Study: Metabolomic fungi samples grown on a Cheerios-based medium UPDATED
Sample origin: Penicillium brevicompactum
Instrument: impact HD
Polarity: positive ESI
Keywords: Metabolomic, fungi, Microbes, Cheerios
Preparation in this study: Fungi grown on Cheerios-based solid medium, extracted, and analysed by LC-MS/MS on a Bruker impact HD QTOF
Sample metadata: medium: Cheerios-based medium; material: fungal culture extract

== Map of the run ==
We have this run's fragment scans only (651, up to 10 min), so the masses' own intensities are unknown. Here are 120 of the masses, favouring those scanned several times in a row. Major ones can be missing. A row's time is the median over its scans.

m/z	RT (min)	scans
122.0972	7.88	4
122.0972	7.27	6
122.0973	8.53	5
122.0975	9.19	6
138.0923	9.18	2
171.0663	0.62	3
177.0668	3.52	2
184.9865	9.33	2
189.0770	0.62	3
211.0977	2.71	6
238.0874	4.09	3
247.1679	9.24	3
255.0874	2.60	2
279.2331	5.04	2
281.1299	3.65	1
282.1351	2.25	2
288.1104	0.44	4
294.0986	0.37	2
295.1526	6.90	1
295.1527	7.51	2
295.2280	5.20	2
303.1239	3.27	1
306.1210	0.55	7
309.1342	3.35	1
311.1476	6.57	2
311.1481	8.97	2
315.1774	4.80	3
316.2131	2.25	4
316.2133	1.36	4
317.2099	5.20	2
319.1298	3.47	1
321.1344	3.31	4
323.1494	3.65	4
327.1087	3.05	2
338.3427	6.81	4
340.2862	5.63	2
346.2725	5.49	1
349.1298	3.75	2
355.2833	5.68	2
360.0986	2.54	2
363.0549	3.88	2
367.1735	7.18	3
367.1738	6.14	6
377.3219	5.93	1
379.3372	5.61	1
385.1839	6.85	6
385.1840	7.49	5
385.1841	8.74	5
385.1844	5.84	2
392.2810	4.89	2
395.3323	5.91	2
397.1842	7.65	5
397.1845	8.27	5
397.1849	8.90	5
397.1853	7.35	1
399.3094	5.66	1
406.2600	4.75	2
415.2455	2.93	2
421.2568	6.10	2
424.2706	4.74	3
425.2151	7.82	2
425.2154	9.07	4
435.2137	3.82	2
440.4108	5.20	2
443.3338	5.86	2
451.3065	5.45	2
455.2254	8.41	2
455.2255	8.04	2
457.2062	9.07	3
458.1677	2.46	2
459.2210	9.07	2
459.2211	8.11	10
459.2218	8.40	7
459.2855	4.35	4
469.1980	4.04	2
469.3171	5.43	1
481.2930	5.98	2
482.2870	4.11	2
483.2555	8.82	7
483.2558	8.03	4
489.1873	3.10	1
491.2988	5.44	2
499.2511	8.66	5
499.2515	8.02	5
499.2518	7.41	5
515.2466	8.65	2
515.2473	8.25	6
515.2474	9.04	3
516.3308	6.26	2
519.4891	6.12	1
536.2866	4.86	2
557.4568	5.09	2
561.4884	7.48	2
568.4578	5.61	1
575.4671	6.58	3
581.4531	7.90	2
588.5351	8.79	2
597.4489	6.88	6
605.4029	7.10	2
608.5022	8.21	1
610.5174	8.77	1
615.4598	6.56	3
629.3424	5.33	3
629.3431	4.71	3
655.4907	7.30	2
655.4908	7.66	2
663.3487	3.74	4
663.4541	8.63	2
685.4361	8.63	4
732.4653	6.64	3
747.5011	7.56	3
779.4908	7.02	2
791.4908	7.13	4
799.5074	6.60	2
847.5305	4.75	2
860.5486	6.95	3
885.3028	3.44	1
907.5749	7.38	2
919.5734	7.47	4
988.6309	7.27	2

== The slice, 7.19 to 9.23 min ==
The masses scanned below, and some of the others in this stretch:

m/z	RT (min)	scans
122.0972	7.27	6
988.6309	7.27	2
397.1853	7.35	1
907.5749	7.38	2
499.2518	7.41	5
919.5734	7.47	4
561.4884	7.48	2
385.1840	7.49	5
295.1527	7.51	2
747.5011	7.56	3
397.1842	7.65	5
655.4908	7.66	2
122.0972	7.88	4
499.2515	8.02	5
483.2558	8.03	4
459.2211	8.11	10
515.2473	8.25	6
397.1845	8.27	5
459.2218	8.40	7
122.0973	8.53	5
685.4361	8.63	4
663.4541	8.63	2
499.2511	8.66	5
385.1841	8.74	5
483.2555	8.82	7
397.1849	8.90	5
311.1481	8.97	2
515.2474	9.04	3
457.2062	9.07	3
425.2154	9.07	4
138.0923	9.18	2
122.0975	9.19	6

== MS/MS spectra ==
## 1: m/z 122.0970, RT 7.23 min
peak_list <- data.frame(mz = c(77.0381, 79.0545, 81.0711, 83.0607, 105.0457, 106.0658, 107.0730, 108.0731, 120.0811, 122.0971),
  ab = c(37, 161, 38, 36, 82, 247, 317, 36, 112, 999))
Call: Level 3: related to the [M+H]+ ion of 3,5-Dimethylpyridine, Cc1cncc(C)c1, with +CH2 (+14.0157 Da). Ion C8H12N+, neutral C8H11N. Likely change: one more CH2 (methylated form or homolog). Treat the relationship as a lead only.
Peak assignments: 77.0381 C6H5+; 79.0545 C6H7+; 81.0711 C6H9+; 106.0658 C7H8N+; 122.0971 precursor

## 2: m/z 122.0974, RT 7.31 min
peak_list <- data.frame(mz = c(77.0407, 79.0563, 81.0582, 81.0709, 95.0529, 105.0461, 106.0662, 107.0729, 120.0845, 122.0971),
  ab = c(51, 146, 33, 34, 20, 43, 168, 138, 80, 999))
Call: The ion is C8H12N+. A better scan would help confirm this.

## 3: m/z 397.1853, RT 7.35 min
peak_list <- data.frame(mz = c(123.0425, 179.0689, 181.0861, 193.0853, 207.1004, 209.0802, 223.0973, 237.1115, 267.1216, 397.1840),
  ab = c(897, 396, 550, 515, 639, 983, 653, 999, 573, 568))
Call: Tentative composition C18H30NaO8+. A better scan would help confirm this. Confidence 0.75.
Peak assignments: 179.0689 C8H12NaO3+; 193.0853 C9H14NaO3+; 207.1004 C10H16NaO3+; 237.1115 C11H18NaO4+; 267.1216 C12H20NaO5+; 397.1840 precursor

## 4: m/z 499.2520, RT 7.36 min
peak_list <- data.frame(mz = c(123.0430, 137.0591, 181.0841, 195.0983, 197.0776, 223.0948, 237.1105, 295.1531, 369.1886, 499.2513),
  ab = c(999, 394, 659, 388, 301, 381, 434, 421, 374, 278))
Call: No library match. No formula scored well.

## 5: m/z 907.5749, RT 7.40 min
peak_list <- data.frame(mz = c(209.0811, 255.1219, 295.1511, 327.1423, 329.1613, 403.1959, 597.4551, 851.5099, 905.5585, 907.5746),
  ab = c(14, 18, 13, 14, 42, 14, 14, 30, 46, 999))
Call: Tentative composition C48H84NaO14+. A better scan would help confirm this. Confidence 0.73.
Ranked candidates for C48H84O14 [M+Na]+: Alborixin, CCC1OC(C2(C)CC(C)C(O)(C3(C)CCC(C(O)C4(O)OC(CC5(O)OC(C(C)C(O)CC6OC(C(C)C(=O)O)C(C)CC6C)CCC5C)C(C)CC4C)O3)O2)CCC1(C)O 0.24; CCC1OC(C2(C)CC(C)C(O)(C3(C)CCC(C(OC)C4(O)OC(CC5(O)OC(C(C)C(O)CC6CCC(C)C(C(C)C(=O)O)O6)CCC5C)C(C)CC4C)O3)O2)CCC1(C)O 0.11; none of these 0.65
Peak assignments: 255.1219 C11H20NaO5+; 295.1511 C23H19+; 907.5746 precursor

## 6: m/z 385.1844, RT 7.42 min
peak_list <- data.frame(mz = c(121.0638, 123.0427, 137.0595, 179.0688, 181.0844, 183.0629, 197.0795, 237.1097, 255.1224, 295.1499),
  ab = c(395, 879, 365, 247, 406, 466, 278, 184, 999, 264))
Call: Tentative composition C17H30NaO8+. Confidence 0.60.
Peak assignments: 121.0638 C6H10NaO+; 179.0688 C8H12NaO3+; 181.0844 C8H14NaO3+; 183.0629 C7H12NaO4+; 197.0795 C8H14NaO4+; 237.1097 C11H18NaO4+

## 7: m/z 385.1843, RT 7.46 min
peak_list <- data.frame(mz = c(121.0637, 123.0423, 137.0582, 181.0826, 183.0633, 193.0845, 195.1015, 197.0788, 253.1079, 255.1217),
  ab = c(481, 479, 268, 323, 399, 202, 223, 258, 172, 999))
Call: Tentative composition C17H30NaO8+. Confidence 0.60.
Peak assignments: 121.0637 C6H10NaO+; 183.0633 C7H12NaO4+; 193.0845 C9H14NaO3+; 197.0788 C8H14NaO4+; 253.1079 C11H18NaO5+; 255.1217 C11H20NaO5+

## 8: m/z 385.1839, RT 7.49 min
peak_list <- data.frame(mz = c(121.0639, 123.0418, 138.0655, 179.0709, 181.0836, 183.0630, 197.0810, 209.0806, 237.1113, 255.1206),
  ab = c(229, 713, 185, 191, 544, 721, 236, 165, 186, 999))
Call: Tentative composition C17H30NaO8+. Confidence 0.60.
Peak assignments: 121.0639 C6H10NaO+; 179.0709 C10H11O3+; 181.0836 C8H14NaO3+; 183.0630 C7H12NaO4+; 237.1113 C11H18NaO4+; 255.1206 C11H20NaO5+

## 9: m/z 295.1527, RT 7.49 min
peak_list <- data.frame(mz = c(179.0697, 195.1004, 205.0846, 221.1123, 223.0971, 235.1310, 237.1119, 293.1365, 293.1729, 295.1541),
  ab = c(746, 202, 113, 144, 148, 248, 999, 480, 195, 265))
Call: Tentative composition C14H24NaO5+. Confidence 0.80.
Ranked candidates for C14H24O5 [M+Na]+: 1,2-bis[(4S)-2,2-dimethyl-1,3-dioxolan-4-yl]but-3-en-2-ol, C=CC(O)(CC1COC(C)(C)O1)C1COC(C)(C)O1 0.16; none of these 0.84
Peak assignments: 179.0697 C8H12NaO3+; 195.1004 C9H16NaO3+; 205.0846 C10H14NaO3+; 235.1310 C12H20NaO3+; 295.1541 precursor

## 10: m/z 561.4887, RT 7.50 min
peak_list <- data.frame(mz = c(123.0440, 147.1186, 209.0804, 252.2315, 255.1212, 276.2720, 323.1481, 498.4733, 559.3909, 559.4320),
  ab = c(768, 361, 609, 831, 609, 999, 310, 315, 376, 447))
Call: Tentative composition C36H65O4+.

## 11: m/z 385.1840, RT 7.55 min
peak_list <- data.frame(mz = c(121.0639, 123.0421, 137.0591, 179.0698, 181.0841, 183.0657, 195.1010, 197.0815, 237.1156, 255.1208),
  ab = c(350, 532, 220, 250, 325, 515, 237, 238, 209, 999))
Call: Tentative composition C17H30NaO8+. Confidence 0.60.
Peak assignments: 121.0639 C6H10NaO+; 179.0698 C8H12NaO3+; 181.0841 C8H14NaO3+; 183.0657 C9H11O4+; 195.1010 C9H16NaO3+; 197.0815 C10H13O4+; 255.1208 C11H20NaO5+

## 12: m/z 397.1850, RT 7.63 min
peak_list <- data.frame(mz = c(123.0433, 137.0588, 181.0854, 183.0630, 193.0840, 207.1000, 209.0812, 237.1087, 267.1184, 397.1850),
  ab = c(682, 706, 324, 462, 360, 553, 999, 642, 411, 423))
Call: C18H30NaO8+; most likely C18H30O8 as [M+Na]+. No structure assigned. A better scan would help confirm this. Confidence 0.84.
Peak assignments: 181.0854 C8H14NaO3+; 183.0630 C7H12NaO4+; 193.0840 C9H14NaO3+; 207.1000 C10H16NaO3+; 397.1850 precursor

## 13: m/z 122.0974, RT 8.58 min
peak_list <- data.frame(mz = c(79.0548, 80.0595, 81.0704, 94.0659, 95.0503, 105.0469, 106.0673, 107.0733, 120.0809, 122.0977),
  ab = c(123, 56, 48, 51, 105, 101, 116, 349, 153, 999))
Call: C8H12N+; most likely C8H11N as [M+H]+. No structure assigned. Confidence 1.00.
Ranked candidates for C8H11N [M+H]+: 2,4,6-Trimethylpyridine, Cc1cc(C)nc(C)c1 0.38; 2,3,6-trimethylpyridine, Cc1ccc(C)c(C)n1 0.04; none of these 0.58
Peak assignments: 79.0548 C6H7+; 81.0704 C6H9+; 94.0659 C6H8N+; 122.0977 precursor

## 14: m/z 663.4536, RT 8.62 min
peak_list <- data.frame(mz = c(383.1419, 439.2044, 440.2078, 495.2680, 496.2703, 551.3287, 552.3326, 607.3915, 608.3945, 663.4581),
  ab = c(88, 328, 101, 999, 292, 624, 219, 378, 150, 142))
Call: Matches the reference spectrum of Tris(2,4-di-tert-butylphenyl)phosphate. Formula C42H63O4P, ion [M+H]+, structure CC(C)(C)c1ccc(OP(=O)(Oc2ccc(C(C)(C)C)cc2C(C)(C)C)Oc2ccc(C(C)(C)C)cc2C(C)(C)C)c(C(C)(C)C)c1. Belongs to Organic acids and derivatives > Organic phosphoric acids and derivatives.
Peak assignments: 383.1419 C22H24O4P+; 439.2044 C26H32O4P+; 495.2680 C30H40O4P+; 551.3287 C34H48O4P+; 607.3915 C38H56O4P+; 663.4581 precursor

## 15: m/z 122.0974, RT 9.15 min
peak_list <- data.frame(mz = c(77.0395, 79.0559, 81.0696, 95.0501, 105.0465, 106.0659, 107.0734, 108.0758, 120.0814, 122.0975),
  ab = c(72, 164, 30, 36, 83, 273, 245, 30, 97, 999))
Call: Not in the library, but it fragments like 3,5-Dimethylpyridine (Cc1cncc(C)c1) offset by +14.0157 = +CH2. Formula C8H11N, [M+H]+. Reads as one more CH2 (methylated form or homolog). Treat the relationship as a lead only.
Peak assignments: 77.0395 C6H5+; 79.0559 C6H7+; 81.0696 C6H9+; 106.0659 C7H8N+; 122.0975 precursor

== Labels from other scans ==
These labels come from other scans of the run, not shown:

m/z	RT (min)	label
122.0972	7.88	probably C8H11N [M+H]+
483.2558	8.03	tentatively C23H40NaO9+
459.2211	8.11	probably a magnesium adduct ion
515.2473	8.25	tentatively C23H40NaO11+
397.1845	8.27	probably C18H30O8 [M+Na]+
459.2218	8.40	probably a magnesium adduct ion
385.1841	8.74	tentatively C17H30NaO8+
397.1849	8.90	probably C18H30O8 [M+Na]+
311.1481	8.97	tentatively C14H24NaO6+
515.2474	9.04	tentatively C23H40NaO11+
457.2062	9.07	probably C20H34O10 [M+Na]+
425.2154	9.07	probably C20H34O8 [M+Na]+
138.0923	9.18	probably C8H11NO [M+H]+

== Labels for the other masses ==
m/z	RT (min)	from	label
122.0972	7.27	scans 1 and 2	probably C8H11N [M+H]+
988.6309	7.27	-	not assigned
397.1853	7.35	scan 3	tentatively C18H30NaO8+
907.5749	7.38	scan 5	tentatively C48H84NaO14+
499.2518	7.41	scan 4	not assigned
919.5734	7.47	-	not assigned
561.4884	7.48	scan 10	tentatively C36H65O4+
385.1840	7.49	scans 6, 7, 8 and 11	tentatively C17H30NaO8+
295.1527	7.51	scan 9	tentatively C14H24NaO5+
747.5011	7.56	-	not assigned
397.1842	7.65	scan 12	probably C18H30O8 [M+Na]+
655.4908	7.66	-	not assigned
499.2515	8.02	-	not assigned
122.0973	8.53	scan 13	probably C8H11N [M+H]+
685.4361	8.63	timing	probably [M+Na]+ of the molecule that gives 663.4541 (putatively Tris(2,4-di-tert-butylphenyl)phosphate), usually a lab contaminant
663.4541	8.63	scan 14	putatively Tris(2,4-di-tert-butylphenyl)phosphate, C42H63O4P [M+H]+, usually a lab contaminant
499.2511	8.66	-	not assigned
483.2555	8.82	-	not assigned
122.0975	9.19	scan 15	probably C8H11N [M+H]+

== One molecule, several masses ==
- At 8.63 min, 2 masses probably come from one molecule, putatively Tris(2,4-di-tert-butylphenyl)phosphate (C42H63O4P), usually a lab contaminant: 663.4541 [M+H]+ and 685.4361 [M+Na]+.